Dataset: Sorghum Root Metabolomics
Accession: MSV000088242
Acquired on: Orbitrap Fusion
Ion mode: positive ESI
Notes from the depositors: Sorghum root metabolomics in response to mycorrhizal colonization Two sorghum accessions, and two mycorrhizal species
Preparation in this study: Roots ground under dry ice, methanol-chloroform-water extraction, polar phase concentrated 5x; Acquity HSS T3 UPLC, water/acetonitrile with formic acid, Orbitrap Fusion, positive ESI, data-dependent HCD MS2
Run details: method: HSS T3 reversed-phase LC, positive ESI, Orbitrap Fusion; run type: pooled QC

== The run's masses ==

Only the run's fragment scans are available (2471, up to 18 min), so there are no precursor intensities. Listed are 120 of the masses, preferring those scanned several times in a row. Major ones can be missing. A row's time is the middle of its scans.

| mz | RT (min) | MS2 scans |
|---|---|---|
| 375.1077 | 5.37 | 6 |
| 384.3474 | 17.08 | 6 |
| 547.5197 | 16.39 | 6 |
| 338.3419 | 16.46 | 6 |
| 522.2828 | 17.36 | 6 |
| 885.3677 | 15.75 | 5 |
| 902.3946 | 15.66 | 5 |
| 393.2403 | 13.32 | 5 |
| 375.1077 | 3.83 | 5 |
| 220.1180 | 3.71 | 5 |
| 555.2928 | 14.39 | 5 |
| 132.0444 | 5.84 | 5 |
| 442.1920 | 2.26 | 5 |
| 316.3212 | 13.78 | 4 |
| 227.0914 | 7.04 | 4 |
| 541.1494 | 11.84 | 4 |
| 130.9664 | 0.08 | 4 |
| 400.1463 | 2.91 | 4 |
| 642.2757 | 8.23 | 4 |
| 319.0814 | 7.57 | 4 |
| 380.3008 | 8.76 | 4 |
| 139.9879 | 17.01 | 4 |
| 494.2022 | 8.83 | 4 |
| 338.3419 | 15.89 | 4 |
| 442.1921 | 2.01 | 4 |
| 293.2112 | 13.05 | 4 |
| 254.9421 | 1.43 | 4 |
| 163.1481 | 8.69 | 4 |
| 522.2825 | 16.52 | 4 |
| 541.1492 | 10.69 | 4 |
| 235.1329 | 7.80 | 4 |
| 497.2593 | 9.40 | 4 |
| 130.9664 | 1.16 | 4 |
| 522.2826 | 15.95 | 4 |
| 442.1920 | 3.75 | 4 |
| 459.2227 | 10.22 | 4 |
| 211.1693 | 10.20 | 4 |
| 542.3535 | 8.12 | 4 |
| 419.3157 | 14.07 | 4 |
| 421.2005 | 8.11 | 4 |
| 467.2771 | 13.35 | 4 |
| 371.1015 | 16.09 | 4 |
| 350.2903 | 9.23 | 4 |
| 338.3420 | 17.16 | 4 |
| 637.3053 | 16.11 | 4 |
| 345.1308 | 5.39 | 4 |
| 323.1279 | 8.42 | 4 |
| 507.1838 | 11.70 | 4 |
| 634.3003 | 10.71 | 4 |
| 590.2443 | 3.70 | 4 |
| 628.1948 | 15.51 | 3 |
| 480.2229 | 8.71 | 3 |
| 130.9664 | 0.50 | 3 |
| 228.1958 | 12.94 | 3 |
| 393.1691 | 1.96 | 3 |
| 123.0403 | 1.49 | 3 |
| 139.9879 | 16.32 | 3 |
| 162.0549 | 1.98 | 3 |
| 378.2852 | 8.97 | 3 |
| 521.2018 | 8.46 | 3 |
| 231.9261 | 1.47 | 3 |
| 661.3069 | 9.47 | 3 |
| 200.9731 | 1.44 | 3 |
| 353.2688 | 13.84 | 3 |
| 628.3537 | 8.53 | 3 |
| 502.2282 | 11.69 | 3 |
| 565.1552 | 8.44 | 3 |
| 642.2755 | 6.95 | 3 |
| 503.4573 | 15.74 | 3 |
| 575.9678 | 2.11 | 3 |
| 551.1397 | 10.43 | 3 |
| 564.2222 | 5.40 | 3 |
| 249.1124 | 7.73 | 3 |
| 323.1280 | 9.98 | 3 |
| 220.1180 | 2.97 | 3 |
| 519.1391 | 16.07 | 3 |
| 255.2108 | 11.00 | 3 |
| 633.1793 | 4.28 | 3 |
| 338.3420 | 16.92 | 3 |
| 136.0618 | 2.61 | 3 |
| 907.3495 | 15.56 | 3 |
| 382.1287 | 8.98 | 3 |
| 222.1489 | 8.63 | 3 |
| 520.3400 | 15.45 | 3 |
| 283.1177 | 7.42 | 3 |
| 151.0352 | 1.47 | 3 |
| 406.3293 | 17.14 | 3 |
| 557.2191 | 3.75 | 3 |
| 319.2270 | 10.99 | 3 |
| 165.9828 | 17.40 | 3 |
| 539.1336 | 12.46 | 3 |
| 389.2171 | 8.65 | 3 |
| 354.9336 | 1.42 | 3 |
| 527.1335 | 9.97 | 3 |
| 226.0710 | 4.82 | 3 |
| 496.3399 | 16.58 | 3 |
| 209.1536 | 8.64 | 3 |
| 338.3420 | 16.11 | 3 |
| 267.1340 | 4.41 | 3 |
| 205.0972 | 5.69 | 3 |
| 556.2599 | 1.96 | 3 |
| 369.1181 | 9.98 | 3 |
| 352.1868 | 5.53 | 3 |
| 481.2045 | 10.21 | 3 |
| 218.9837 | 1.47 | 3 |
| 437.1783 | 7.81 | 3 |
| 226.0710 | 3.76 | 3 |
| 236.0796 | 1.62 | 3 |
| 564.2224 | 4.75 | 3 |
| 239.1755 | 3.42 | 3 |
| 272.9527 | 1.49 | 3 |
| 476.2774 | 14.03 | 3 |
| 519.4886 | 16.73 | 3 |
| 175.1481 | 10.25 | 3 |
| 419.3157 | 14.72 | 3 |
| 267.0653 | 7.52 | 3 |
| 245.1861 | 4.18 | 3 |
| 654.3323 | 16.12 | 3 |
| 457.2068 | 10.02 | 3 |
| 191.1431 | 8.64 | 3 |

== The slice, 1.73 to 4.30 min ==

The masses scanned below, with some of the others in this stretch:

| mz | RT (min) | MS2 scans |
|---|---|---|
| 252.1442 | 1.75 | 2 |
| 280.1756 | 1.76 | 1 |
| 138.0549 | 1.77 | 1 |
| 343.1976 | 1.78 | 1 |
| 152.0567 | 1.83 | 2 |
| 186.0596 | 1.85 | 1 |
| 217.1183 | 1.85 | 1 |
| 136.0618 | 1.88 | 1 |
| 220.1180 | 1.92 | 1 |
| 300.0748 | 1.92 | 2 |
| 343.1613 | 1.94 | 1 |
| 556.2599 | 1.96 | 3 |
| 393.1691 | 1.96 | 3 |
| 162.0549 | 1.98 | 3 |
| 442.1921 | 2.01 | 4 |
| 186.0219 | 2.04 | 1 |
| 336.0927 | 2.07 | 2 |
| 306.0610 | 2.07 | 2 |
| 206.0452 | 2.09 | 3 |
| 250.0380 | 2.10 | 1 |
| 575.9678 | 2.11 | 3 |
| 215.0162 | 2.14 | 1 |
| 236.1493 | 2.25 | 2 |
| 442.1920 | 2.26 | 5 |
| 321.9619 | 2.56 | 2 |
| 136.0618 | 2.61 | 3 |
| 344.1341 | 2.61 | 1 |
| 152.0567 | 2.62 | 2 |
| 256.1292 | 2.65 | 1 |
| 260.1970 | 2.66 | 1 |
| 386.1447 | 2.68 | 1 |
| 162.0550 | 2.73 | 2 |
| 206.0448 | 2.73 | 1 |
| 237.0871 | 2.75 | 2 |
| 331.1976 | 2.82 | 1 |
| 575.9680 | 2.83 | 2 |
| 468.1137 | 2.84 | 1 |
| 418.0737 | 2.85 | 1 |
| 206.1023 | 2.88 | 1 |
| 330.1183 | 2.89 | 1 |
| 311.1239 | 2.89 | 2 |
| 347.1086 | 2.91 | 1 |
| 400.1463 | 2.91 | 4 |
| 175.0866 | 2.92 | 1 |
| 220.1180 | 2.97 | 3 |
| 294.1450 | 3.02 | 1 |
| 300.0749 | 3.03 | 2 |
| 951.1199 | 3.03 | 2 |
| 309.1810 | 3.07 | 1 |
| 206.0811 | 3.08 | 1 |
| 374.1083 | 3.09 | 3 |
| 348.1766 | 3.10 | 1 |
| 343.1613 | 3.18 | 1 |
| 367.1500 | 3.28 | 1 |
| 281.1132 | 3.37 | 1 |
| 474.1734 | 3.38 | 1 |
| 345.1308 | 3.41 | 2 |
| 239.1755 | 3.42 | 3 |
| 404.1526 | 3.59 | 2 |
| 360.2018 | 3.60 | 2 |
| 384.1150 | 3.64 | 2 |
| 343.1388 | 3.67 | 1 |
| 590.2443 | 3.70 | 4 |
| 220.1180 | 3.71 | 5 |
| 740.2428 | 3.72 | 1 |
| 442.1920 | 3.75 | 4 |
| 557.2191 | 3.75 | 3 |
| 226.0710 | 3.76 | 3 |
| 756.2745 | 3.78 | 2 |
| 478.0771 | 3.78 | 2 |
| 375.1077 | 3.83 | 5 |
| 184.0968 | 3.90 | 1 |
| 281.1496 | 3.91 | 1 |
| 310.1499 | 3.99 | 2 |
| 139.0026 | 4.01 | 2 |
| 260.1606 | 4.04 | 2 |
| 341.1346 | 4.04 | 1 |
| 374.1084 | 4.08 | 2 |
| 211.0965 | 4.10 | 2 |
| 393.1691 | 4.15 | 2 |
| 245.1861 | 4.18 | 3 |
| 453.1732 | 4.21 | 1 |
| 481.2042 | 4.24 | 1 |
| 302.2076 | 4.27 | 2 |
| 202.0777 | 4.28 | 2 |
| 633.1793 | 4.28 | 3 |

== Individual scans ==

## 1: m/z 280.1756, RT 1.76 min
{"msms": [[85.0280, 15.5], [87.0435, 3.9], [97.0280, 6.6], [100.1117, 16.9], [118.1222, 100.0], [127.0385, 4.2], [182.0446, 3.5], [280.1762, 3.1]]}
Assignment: Composition C12H26NO6+; not identified further. (p = 1.00).
Annotated peaks:
- m/z 85.0280 C4H5O2+
- m/z 97.0280 C5H5O2+
- m/z 100.1117 C6H14N+ (loss of C6H12O6)
- m/z 118.1222 C6H16NO+ (loss of C6H10O5)
- m/z 127.0385 C6H7O3+
- m/z 280.1762 C12H26NO6+ precursor

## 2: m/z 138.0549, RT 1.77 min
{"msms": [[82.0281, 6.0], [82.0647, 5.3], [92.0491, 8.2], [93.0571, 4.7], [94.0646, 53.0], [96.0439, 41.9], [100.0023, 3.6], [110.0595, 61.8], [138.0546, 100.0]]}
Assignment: Composition C7H8NO2+; not identified further. (p = 1.00). Likely class: Pyridines and derivatives.
Annotated peaks:
- m/z 82.0281 C4H4NO+ (loss of C3H4O)
- m/z 82.0647 C5H8N+ (loss of C2O2)
- m/z 92.0491 C6H6N+ (loss of CH2O2)
- m/z 94.0646 C6H8N+ (loss of CO2)
- m/z 96.0439 C5H6NO+ (loss of C2H2O)
- m/z 110.0595 C6H8NO+ (loss of CO)
- m/z 138.0546 C7H8NO2+ precursor

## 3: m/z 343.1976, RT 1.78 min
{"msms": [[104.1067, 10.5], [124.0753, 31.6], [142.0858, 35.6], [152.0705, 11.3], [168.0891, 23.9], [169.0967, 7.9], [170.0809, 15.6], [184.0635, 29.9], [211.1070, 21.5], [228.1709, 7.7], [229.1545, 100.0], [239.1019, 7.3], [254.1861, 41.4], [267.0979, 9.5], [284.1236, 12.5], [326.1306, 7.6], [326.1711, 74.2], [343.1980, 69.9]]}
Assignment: Composition C15H27N4O5+; not identified further. (p = 0.94).
Annotated peaks:
- m/z 104.1067 C5H14NO+
- m/z 124.0753 C7H10NO+
- m/z 142.0858 C7H12NO2+
- m/z 152.0705 C8H10NO2+ (loss of C7H17N3O3)
- m/z 168.0891 C8H12N2O2+•
- m/z 169.0967 C8H13N2O2+ (loss of C7H14N2O3)
- m/z 170.0809 C8H12NO3+ (loss of C7H15N3O2)
- m/z 184.0635 C11H8N2O+•
- m/z 211.1070 C10H15N2O3+ (loss of C5H12N2O2)
- m/z 229.1545 C11H21N2O3+ (loss of C4H6N2O2)
- m/z 239.1019 C11H15N2O4+ (loss of C4H12N2O)
- m/z 254.1861 C13H24N3O2+ (loss of C2H3NO3)
- m/z 284.1236 C12H18N3O5+ (loss of C3H9N)
- m/z 343.1980 C15H27N4O5+ precursor

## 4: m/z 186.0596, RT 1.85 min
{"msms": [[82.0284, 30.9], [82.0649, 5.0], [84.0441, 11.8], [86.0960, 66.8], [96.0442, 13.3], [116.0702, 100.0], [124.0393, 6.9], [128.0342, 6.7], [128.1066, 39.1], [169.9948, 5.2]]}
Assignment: Small ions: 124.0393 C6H6NO2+, 116.0702 C5H10NO2+, 96.0442 C5H6NO+, 84.0441 C4H6NO+, 82.0284 C4H4NO+.

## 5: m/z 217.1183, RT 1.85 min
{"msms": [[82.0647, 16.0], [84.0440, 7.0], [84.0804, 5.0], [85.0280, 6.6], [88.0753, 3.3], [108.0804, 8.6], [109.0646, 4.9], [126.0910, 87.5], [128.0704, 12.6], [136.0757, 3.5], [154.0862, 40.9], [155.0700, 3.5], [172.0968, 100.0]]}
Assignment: Composition C9H17N2O4+; not identified further. (p = 1.00). Likely class: Carboxylic acids and derivatives.
Annotated peaks:
- m/z 82.0647 C5H8N+ (loss of C4H9NO4)
- m/z 84.0440 C4H6NO+ (loss of C5H11NO3)
- m/z 84.0804 C5H10N+ (loss of C4H7NO4)
- m/z 85.0280 C4H5O2+ (loss of C5H12N2O2)
- m/z 108.0804 C7H10N+ (loss of C2H7NO4)
- m/z 109.0646 C7H9O+ (loss of C2H8N2O3)
- m/z 126.0910 C7H12NO+ (loss of C2H5NO3)
- m/z 128.0704 C6H10NO2+ (loss of C3H7NO2)
- m/z 154.0862 C8H12NO2+ (loss of CH5NO2)
- m/z 172.0968 C8H14NO3+ (loss of CH3NO)

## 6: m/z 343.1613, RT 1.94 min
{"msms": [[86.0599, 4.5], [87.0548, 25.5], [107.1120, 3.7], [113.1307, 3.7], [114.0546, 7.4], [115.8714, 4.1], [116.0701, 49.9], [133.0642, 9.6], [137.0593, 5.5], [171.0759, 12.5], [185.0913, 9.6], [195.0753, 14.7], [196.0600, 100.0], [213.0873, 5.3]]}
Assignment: C14H23N4O6+; most likely C14H22N4O6 as [M+H]+. No structure assigned. (p = 0.99).
Annotated peaks:
- m/z 86.0599 C4H8NO+
- m/z 87.0548 C3H7N2O+
- m/z 114.0546 C5H8NO2+
- m/z 116.0701 C5H10NO2+
- m/z 133.0642 C9H9O+
- m/z 137.0593 C8H9O2+
- m/z 171.0759 C7H11N2O3+ (loss of C7H12N2O3)
- m/z 185.0913 C8H13N2O3+ (loss of C6H10N2O3)
- m/z 195.0753 C9H11N2O3+ (loss of C5H12N2O3)
- m/z 196.0600 C9H10NO4+ (loss of C5H13N3O2)
- m/z 213.0873 C9H13N2O4+ (loss of C5H10N2O2)
Possible structures for C14H22N4O6 [M+H]+ (probability):
- CC(=O)NC(C)C(=O)NC(CC(N)=O)C(=O)N1CCCC1C(=O)O (in silico) 20%
- other 80%

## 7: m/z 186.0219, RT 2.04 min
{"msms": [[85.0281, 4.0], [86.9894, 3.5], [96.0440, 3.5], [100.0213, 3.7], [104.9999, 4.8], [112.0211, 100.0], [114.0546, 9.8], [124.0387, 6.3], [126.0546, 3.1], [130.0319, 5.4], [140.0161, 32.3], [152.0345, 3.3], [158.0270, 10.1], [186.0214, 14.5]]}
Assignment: Composition C7H8NO3S+; not identified further. (p = 1.00). Likely class: Carboxylic acids and derivatives.
Annotated peaks:
- m/z 104.9999 C3H5O2S+ (loss of C4H3NO)
- m/z 112.0211 C5H6NS+ (loss of C2H2O3)
- m/z 114.0546 C5H8NO2+ (loss of C2OS)
- m/z 124.0387 C6H6NO2+ (loss of CH2OS)
- m/z 130.0319 C5H8NOS+ (loss of C2O2)
- m/z 140.0161 C6H6NOS+ (loss of CH2O2)
- m/z 158.0270 C6H8NO2S+ (loss of CO)
- m/z 186.0214 C7H8NO3S+ precursor

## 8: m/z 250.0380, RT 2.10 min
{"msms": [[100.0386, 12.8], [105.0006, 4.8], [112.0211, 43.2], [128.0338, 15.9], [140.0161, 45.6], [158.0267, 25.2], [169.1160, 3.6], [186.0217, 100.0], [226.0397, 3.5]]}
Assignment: C8H12NO6S+; most likely C8H11NO6S as [M+H]+. No structure assigned. (p = 0.96). Likely class: Carboxylic acids and derivatives.
Annotated peaks:
- m/z 100.0386 C4H6NO2+ (loss of C4H6O4S)
- m/z 105.0006 C3H5O2S+ (loss of C5H7NO4)
- m/z 112.0211 C5H6NS+ (loss of C3H6O6)
- m/z 128.0338 C5H6NO3+ (loss of C3H6O3S)
- m/z 140.0161 C6H6NOS+ (loss of C2H6O5)
- m/z 158.0267 C6H8NO2S+ (loss of C2H4O4)
- m/z 186.0217 C7H8NO3S+ (loss of CH2O2 + H2O)

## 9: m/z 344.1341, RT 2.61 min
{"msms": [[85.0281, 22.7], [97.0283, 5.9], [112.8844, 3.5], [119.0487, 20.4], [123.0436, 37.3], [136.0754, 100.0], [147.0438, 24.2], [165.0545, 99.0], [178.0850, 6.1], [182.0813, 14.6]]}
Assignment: Composition C15H22NO8+; not identified further. (p = 1.00).
Annotated peaks:
- m/z 85.0281 C4H5O2+
- m/z 97.0283 C5H5O2+
- m/z 119.0487 C8H7O+
- m/z 123.0436 C7H7O2+
- m/z 136.0754 C8H10NO+
- m/z 147.0438 C9H7O2+ (loss of C6H15NO6)
- m/z 165.0545 C9H9O3+ (loss of C6H13NO5)
- m/z 178.0850 C10H12NO2+ (loss of C5H10O6)
- m/z 182.0813 C9H12NO3+ (loss of C6H10O5)

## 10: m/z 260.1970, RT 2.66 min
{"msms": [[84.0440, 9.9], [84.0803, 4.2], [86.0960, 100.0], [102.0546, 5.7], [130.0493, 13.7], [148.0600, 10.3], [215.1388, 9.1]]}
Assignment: C12H26N3O3+; most likely C12H25N3O3 as [M+H]+. No structure assigned. (p = 0.96).
Annotated peaks:
- m/z 84.0440 C4H6NO+ (loss of C8H20N2O2)
- m/z 84.0803 C5H10N+ (loss of C7H16N2O3)
- m/z 86.0960 C5H12N+ (loss of C7H14N2O3)
- m/z 102.0546 C4H8NO2+ (loss of C8H18N2O)
- m/z 130.0493 C5H8NO3+ (loss of C7H18N2)
- m/z 215.1388 C10H19N2O3+ (loss of C2H7N)
Possible structures for C12H25N3O3 [M+H]+ (probability):
- isoleucyl-lysine, CCC(C)C(N)C(=O)NC(CCCCN)C(=O)O 17%
- leucyllysine, CC(C)CC(N)C(=O)NC(CCCCN)C(=O)O 10%
- H-Lys-Leu-OH, CC(C)CC(NC(=O)C(N)CCCCN)C(=O)O 4%
- Lysyl-Isoleucine, CCC(C)C(NC(=O)C(N)CCCCN)C(=O)O 4%
- other 65%

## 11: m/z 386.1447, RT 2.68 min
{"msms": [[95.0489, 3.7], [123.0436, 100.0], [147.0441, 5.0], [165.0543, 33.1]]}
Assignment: Composition C17H24NO9+; not identified further. (p = 0.99).
Annotated peaks:
- m/z 123.0436 C7H7O2+
- m/z 147.0441 C9H7O2+
- m/z 165.0543 C9H9O3+

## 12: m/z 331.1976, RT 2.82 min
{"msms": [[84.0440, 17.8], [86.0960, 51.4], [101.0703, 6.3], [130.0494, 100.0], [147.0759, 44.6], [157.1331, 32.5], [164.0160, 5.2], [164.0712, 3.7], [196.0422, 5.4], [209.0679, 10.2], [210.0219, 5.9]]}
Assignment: C14H27N4O5+; most likely C14H26N4O5 as [M+H]+. No structure assigned. (p = 0.96).
Annotated peaks:
- m/z 84.0440 C4H6NO+
- m/z 86.0960 C5H12N+
- m/z 101.0703 C4H9N2O+
- m/z 130.0494 C5H8NO3+
- m/z 147.0759 C5H11N2O3+ (loss of C9H16N2O2)
- m/z 157.1331 C8H17N2O+ (loss of C6H10N2O4)
Possible structures for C14H26N4O5 [M+H]+ (probability):
- Ala-Leu-Gln, CC(C)CC(NC(=O)C(C)N)C(=O)NC(CCC(N)=O)C(=O)O 25%
- Ala-Ile-Gln, CCC(C)C(NC(=O)C(C)N)C(=O)NC(CCC(N)=O)C(=O)O 11%
- other 64%

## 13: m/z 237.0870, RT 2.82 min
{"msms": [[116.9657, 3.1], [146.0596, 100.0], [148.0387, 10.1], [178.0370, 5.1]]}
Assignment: C11H13N2O4+; most likely C11H12N2O4 as [M+H]+. No structure assigned. (p = 0.95).
Annotated peaks:
- m/z 146.0596 C9H8NO+ (loss of C2H5NO3)
- m/z 148.0387 C8H6NO2+ (loss of C3H7NO2)
Possible structures for C11H12N2O4 [M+H]+ (probability):
- Formylkynurenine, NC(CC(=O)c1ccccc1NC=O)C(=O)O 33%
- other 67%

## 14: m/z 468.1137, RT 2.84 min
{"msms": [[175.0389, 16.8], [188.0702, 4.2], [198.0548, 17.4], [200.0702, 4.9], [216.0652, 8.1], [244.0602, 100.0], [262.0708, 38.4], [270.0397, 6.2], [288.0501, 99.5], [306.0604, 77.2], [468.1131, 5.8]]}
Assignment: Ion formula probably C20H22NO12+. (p = 0.60).
Annotated peaks:
- m/z 175.0389 C10H7O3+
- m/z 188.0702 C11H10NO2+
- m/z 198.0548 C12H8NO2+
- m/z 200.0702 C12H10NO2+
- m/z 216.0652 C12H10NO3+
- m/z 244.0602 C13H10NO4+
- m/z 262.0708 C13H12NO5+
- m/z 270.0397 C14H8NO5+ (loss of C6H14O7)
- m/z 288.0501 C14H10NO6+ (loss of C6H12O6)
- m/z 306.0604 C14H12NO7+ (loss of C6H10O5)
- m/z 468.1131 C20H22NO12+ precursor

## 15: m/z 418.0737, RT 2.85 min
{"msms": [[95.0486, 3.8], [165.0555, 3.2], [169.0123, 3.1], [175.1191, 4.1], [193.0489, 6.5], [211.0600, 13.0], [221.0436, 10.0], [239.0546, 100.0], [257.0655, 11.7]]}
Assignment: Tentative formulas, best first: C12H21NO13P+, score 0.18.

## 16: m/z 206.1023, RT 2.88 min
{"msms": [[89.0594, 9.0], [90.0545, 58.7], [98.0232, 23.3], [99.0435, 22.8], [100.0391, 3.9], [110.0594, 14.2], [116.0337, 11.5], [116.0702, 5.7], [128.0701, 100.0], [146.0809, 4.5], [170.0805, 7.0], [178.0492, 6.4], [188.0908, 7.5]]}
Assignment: C8H16NO5+; most likely C8H15NO5 as [M+H]+. No structure assigned. (p = 0.99).
Annotated peaks:
- m/z 89.0594 C4H9O2+ (loss of C4H7NO3)
- m/z 90.0545 C3H8NO2+ (loss of C5H8O3)
- m/z 98.0232 C4H4NO2+
- m/z 99.0435 C5H7O2+ (loss of C3H9NO3)
- m/z 110.0594 C6H8NO+
- m/z 116.0337 C4H6NO3+ (loss of C4H10O2)
- m/z 116.0702 C5H10NO2+ (loss of C3H6O3)
- m/z 128.0701 C6H10NO2+ (loss of C2H6O3)
- m/z 146.0809 C6H12NO3+ (loss of C2H4O2)
- m/z 170.0805 C8H12NO3+ (loss of 2 H2O)
- m/z 188.0908 C8H14NO4+ (loss of H2O)
Possible structures for C8H15NO5 [M+H]+ (probability):
- 3-[(2,3-dihydroxy-3-methylbutanoyl)amino]propanoic acid, CC(C)(O)C(O)C(=O)NCCC(=O)O 39%
- 3-[(2,4-dihydroxy-3-methylbutanoyl)amino]propanoic acid, CC(CO)C(O)C(=O)NCCC(=O)O 9%
- other 52%

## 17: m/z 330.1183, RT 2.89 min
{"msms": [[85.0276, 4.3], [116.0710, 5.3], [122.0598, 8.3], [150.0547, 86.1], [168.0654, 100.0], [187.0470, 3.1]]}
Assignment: Composition C14H20NO8+; not identified further. (p = 1.00).
Annotated peaks:
- m/z 85.0276 C4H5O2+
- m/z 116.0710 C5H10NO2+
- m/z 122.0598 C7H8NO+
- m/z 150.0547 C8H8NO2+ (loss of C6H12O6)
- m/z 168.0654 C8H10NO3+ (loss of C6H10O5)

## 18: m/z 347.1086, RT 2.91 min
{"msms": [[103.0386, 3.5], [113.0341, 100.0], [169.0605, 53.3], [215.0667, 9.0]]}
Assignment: C13H19N2O9+; most likely C13H18N2O9 as [M+H]+. No structure assigned. (p = 0.95).
Annotated peaks:
- m/z 113.0341 C4H5N2O2+
- m/z 169.0605 C7H9N2O3+ (loss of C6H10O6)

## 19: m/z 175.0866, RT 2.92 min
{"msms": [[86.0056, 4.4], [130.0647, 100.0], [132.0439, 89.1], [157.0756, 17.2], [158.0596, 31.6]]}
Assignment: Composition C10H11N2O+; not identified further. (p = 1.00).
Annotated peaks:
- m/z 130.0647 C9H8N+ (loss of CH3NO)
- m/z 132.0439 C8H6NO+ (loss of C2H5N)
- m/z 157.0756 C10H9N2+ (loss of H2O)
- m/z 158.0596 C10H8NO+ (loss of NH3)

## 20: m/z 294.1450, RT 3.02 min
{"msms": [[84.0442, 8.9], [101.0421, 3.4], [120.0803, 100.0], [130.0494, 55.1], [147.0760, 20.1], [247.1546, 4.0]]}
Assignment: Phe-Gln, NC(=O)CCC(NC(=O)C(N)Cc1ccccc1)C(=O)O or a close isomer (C14H19N3O4, [M+H]+). (p = 0.91).
Annotated peaks:
- m/z 84.0442 C4H6NO+
- m/z 120.0803 C8H10N+ (loss of C6H10N2O4)
- m/z 130.0494 C5H8NO3+ (loss of C9H12N2O)
- m/z 147.0760 C5H11N2O3+ (loss of C9H9NO)

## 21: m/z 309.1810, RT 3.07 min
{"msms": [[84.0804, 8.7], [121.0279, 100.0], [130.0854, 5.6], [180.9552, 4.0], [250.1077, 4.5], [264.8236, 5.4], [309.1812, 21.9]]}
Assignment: Composition C16H25N2O4+; not identified further. (p = 0.99).
Annotated peaks:
- m/z 84.0804 C5H10N+
- m/z 121.0279 C7H5O2+ (loss of C9H20N2O2)
- m/z 130.0854 C6H12NO2+ (loss of C10H13NO2)
- m/z 309.1812 C16H25N2O4+ precursor

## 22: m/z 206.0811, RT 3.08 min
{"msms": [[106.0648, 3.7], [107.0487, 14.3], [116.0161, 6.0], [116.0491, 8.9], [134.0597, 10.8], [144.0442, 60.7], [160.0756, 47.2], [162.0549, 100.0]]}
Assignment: C11H12NO3+; most likely C11H11NO3 as [M+H]+. No structure assigned. (p = 0.91).
Annotated peaks:
- m/z 107.0487 C7H7O+ (loss of C4H5NO2)
- m/z 116.0491 C8H6N+ (loss of C3H6O3)
- m/z 134.0597 C8H8NO+ (loss of C3H4O2)
- m/z 144.0442 C9H6NO+ (loss of C2H6O2)
- m/z 160.0756 C10H10NO+ (loss of CH2O2)
- m/z 162.0549 C9H8NO2+ (loss of C2H4O)

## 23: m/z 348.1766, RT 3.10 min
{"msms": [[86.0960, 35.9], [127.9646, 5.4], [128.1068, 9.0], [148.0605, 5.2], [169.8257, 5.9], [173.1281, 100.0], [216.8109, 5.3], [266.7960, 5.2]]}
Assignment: C14H26N3O7+; most likely C14H25N3O7 as [M+H]+. No structure assigned. (p = 0.99).
Annotated peaks:
- m/z 86.0960 C5H12N+
- m/z 128.1068 C7H14NO+
- m/z 148.0605 C5H10NO4+
- m/z 173.1281 C8H17N2O2+ (loss of C6H9NO5)
Possible structures for C14H25N3O7 [M+H]+ (probability):
- Ser-Leu-Glu, CC(C)CC(NC(=O)C(N)CO)C(=O)NC(CCC(=O)O)C(=O)O 6%
- Ser-Ile-Glu, CCC(C)C(NC(=O)C(N)CO)C(=O)NC(CCC(=O)O)C(=O)O 4%
- other 90%

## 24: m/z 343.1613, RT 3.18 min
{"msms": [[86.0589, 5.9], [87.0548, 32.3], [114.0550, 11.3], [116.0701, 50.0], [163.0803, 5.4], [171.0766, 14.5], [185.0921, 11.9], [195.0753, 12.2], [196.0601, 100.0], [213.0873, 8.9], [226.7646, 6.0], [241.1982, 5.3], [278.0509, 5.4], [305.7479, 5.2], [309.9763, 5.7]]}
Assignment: C14H23N4O6+; most likely C14H22N4O6 as [M+H]+. No structure assigned. (p = 0.98).
Annotated peaks:
- m/z 86.0589 C4H8NO+
- m/z 87.0548 C3H7N2O+
- m/z 114.0550 C5H8NO2+
- m/z 116.0701 C5H10NO2+
- m/z 171.0766 C7H11N2O3+ (loss of C7H12N2O3)
- m/z 185.0921 C8H13N2O3+ (loss of C6H10N2O3)
- m/z 195.0753 C9H11N2O3+ (loss of C5H12N2O3)
- m/z 196.0601 C9H10NO4+ (loss of C5H13N3O2)
Possible structures for C14H22N4O6 [M+H]+ (probability):
- CC(=O)NC(C)C(=O)NC(CC(N)=O)C(=O)N1CCCC1C(=O)O (in silico) 20%
- other 80%

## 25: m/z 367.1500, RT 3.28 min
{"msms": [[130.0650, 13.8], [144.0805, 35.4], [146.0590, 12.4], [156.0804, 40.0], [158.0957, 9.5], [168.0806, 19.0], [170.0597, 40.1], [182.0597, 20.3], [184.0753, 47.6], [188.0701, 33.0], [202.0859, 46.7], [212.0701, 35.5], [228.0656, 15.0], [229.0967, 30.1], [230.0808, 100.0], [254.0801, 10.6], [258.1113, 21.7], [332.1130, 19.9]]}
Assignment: [M+H]+ of C17H22N2O7. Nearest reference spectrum 1-beta-D-Glucopyranosyl-L-tryptophan, NC(Cc1cn(C2OC(CO)C(O)C(O)C2O)c2ccccc12)C(=O)O; the fit is partial, so an isomer is as likely.
Annotated peaks:
- m/z 130.0650 C9H8N+
- m/z 144.0805 C10H10N+
- m/z 146.0590 C9H8NO+
- m/z 156.0804 C11H10N+
- m/z 158.0957 C11H12N+
- m/z 168.0806 C12H10N+ (loss of C5H13NO7)
- m/z 170.0597 C11H8NO+ (loss of C6H15NO6)
- m/z 182.0597 C12H8NO+
- m/z 184.0753 C12H10NO+ (loss of C5H13NO6)
- m/z 188.0701 C11H10NO2+ (loss of C6H13NO5)
- m/z 202.0859 C12H12NO2+ (loss of C5H11NO5)
- m/z 229.0967 C13H13N2O2+ (loss of C4H10O5)
- m/z 230.0808 C13H12NO3+ (loss of C4H11NO4)
- m/z 258.1113 C15H16NO3+ (loss of C2H7NO4)

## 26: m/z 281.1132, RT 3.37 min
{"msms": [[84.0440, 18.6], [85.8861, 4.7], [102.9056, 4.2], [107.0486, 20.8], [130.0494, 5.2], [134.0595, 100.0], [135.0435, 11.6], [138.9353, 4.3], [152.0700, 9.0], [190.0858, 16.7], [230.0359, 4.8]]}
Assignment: C13H17N2O5+; most likely C13H16N2O5 as [M+H]+. No structure assigned. (p = 0.98).
Annotated peaks:
- m/z 84.0440 C4H6NO+ (loss of C9H11NO4)
- m/z 107.0486 C7H7O+ (loss of C6H10N2O4)
- m/z 130.0494 C5H8NO3+ (loss of C8H9NO2)
- m/z 134.0595 C8H8NO+ (loss of C5H9NO4)
- m/z 135.0435 C8H7O2+ (loss of C5H10N2O3)
- m/z 152.0700 C8H10NO2+ (loss of C5H7NO3)
- m/z 190.0858 C11H12NO2+ (loss of C2H5NO3)
Possible structures for C13H16N2O5 [M+H]+ (probability):
- NC(CCC(=O)NCc1ccc(C(=O)O)cc1)C(=O)O 20%
- NC(CCC(=O)NCC(=O)c1ccc(O)cc1)C(=O)O (in silico) 13%
- 2-[[4-(aminomethyl)benzoyl]amino]pentanedioic acid, NCc1ccc(C(=O)NC(CCC(=O)O)C(=O)O)cc1 4%
- other 63%

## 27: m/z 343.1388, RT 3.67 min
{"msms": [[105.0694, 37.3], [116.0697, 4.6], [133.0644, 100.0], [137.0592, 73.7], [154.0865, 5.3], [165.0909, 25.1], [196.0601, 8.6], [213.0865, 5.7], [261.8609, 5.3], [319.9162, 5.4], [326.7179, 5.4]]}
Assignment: Composition C16H23O8+; not identified further. (p = 0.98).
Annotated peaks:
- m/z 105.0694 C8H9+
- m/z 133.0644 C9H9O+
- m/z 137.0592 C8H9O2+
- m/z 165.0909 C10H13O2+ (loss of C6H10O6)

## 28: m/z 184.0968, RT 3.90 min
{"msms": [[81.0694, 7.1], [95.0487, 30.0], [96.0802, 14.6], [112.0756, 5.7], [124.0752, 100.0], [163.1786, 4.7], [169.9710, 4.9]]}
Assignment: Composition C9H14NO3+; not identified further. Possibly formed in the source. (p = 1.00).
Annotated peaks:
- m/z 81.0694 C6H9+ (loss of C3H5NO3)
- m/z 95.0487 C6H7O+ (loss of C3H7NO2)
- m/z 96.0802 C6H10N+ (loss of C3H4O3)
- m/z 112.0756 C6H10NO+ (loss of C3H4O2)
- m/z 124.0752 C7H10NO+ (loss of C2H4O2)

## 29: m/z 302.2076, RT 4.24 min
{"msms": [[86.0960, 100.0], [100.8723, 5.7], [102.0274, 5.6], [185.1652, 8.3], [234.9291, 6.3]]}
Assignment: C14H28N3O4+; most likely C14H27N3O4 as [M+H]+. No structure assigned. (p = 0.75).
Annotated peaks:
- m/z 86.0960 C5H12N+
- m/z 185.1652 C10H21N2O+ (loss of C4H7NO3)
Possible structures for C14H27N3O4 [M+H]+ (probability):
- CC(C)CC(N)C(=O)NCC(=O)NC(CC(C)C)C(=O)O 11%
- Ile-Gly-Ile, CCC(C)C(N)C(=O)NCC(=O)NC(C(=O)O)C(C)CC 6%
- Ile-Leu-Gly, CCC(C)C(N)C(=O)NC(CC(C)C)C(=O)NCC(=O)O 4%
- Leu-Gly-Ile, CCC(C)C(NC(=O)CNC(=O)C(N)CC(C)C)C(=O)O 3%
- other 76%

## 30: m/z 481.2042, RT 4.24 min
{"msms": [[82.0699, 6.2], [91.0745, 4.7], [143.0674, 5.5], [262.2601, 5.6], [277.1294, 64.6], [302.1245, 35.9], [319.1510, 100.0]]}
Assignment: Losses from the precursor: C6H10O5 to 319.1510.

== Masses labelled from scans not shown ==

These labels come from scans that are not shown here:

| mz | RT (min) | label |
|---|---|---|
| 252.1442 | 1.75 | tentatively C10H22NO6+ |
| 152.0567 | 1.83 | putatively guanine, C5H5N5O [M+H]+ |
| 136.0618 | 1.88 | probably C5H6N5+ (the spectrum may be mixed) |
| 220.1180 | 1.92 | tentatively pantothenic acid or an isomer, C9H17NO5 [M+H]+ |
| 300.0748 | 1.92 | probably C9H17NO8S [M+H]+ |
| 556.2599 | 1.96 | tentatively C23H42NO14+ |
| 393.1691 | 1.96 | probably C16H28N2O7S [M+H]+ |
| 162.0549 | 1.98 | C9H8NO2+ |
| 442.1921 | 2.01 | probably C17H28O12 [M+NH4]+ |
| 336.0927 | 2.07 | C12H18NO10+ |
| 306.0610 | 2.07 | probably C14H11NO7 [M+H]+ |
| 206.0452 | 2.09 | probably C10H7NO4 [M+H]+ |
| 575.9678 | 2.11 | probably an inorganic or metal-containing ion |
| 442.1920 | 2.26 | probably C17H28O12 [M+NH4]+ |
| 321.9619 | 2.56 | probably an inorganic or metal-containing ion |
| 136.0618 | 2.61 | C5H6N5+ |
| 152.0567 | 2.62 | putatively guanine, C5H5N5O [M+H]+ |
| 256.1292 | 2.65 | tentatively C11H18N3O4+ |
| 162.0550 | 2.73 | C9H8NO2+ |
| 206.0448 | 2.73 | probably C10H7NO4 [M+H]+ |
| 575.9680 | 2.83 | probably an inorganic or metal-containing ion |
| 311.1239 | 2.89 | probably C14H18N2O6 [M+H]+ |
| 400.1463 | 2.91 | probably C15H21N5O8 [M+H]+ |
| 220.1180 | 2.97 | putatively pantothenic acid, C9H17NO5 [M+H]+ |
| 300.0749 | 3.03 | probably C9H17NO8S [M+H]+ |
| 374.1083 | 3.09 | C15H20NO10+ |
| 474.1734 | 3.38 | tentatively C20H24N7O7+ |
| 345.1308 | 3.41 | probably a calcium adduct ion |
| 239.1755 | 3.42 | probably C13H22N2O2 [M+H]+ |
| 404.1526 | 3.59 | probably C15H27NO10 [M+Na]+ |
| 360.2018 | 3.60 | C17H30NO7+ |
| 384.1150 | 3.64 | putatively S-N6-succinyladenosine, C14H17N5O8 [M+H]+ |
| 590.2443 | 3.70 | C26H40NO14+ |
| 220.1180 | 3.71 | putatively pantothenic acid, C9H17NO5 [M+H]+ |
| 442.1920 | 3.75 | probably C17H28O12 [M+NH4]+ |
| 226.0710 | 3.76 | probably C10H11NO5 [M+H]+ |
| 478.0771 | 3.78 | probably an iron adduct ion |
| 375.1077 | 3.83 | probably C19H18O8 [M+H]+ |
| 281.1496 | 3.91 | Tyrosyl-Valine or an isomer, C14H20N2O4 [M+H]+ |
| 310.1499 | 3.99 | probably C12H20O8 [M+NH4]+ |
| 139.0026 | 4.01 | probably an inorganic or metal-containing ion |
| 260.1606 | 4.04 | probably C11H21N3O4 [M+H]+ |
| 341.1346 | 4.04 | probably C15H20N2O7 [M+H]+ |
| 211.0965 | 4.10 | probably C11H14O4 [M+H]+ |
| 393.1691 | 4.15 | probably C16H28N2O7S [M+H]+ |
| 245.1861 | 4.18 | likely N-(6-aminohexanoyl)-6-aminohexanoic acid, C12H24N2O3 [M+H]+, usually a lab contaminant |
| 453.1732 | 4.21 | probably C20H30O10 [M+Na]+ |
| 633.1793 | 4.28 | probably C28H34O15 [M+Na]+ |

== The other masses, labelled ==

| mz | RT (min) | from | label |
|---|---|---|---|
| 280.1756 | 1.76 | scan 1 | C12H26NO6+ |
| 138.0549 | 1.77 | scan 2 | C7H8NO2+ |
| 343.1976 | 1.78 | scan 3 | C15H27N4O5+ |
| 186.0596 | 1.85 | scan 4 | unassigned |
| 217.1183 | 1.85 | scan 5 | C9H17N2O4+ |
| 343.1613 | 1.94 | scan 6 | probably C14H22N4O6 [M+H]+ |
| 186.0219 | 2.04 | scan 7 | C7H8NO3S+ |
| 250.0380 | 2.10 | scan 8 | probably C8H11NO6S [M+H]+ |
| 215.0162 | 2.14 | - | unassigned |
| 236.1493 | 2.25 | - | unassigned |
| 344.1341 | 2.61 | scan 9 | C15H22NO8+ |
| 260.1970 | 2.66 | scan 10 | probably C12H25N3O3 [M+H]+ |
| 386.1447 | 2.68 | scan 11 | C17H24NO9+ |
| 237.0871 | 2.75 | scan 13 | probably C11H12N2O4 [M+H]+ |
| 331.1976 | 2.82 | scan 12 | probably C14H26N4O5 [M+H]+ |
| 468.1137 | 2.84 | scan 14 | tentatively C20H22NO12+ |
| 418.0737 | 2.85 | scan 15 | unassigned |
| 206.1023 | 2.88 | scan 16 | probably C8H15NO5 [M+H]+ |
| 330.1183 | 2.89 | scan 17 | C14H20NO8+ |
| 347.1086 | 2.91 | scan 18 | probably C13H18N2O9 [M+H]+ |
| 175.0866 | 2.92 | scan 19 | C10H11N2O+ |
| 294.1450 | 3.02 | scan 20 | Phe-Gln or an isomer, C14H19N3O4 [M+H]+ |
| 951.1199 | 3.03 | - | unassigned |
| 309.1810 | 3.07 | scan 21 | C16H25N2O4+ |
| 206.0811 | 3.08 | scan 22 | probably C11H11NO3 [M+H]+ |
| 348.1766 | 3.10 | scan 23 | probably C14H25N3O7 [M+H]+ |
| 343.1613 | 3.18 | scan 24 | probably C14H22N4O6 [M+H]+ |
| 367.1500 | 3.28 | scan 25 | tentatively 1-beta-D-Glucopyranosyl-L-tryptophan or an isomer, C17H22N2O7 [M+H]+ |
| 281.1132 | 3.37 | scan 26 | probably C13H16N2O5 [M+H]+ |
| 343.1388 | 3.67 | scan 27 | C16H23O8+ |
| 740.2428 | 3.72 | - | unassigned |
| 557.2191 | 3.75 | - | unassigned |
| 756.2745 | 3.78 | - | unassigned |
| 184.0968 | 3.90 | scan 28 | C9H14NO3+ |
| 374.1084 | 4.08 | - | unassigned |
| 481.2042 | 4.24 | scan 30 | unassigned |
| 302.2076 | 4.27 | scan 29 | probably C14H27N3O4 [M+H]+ |
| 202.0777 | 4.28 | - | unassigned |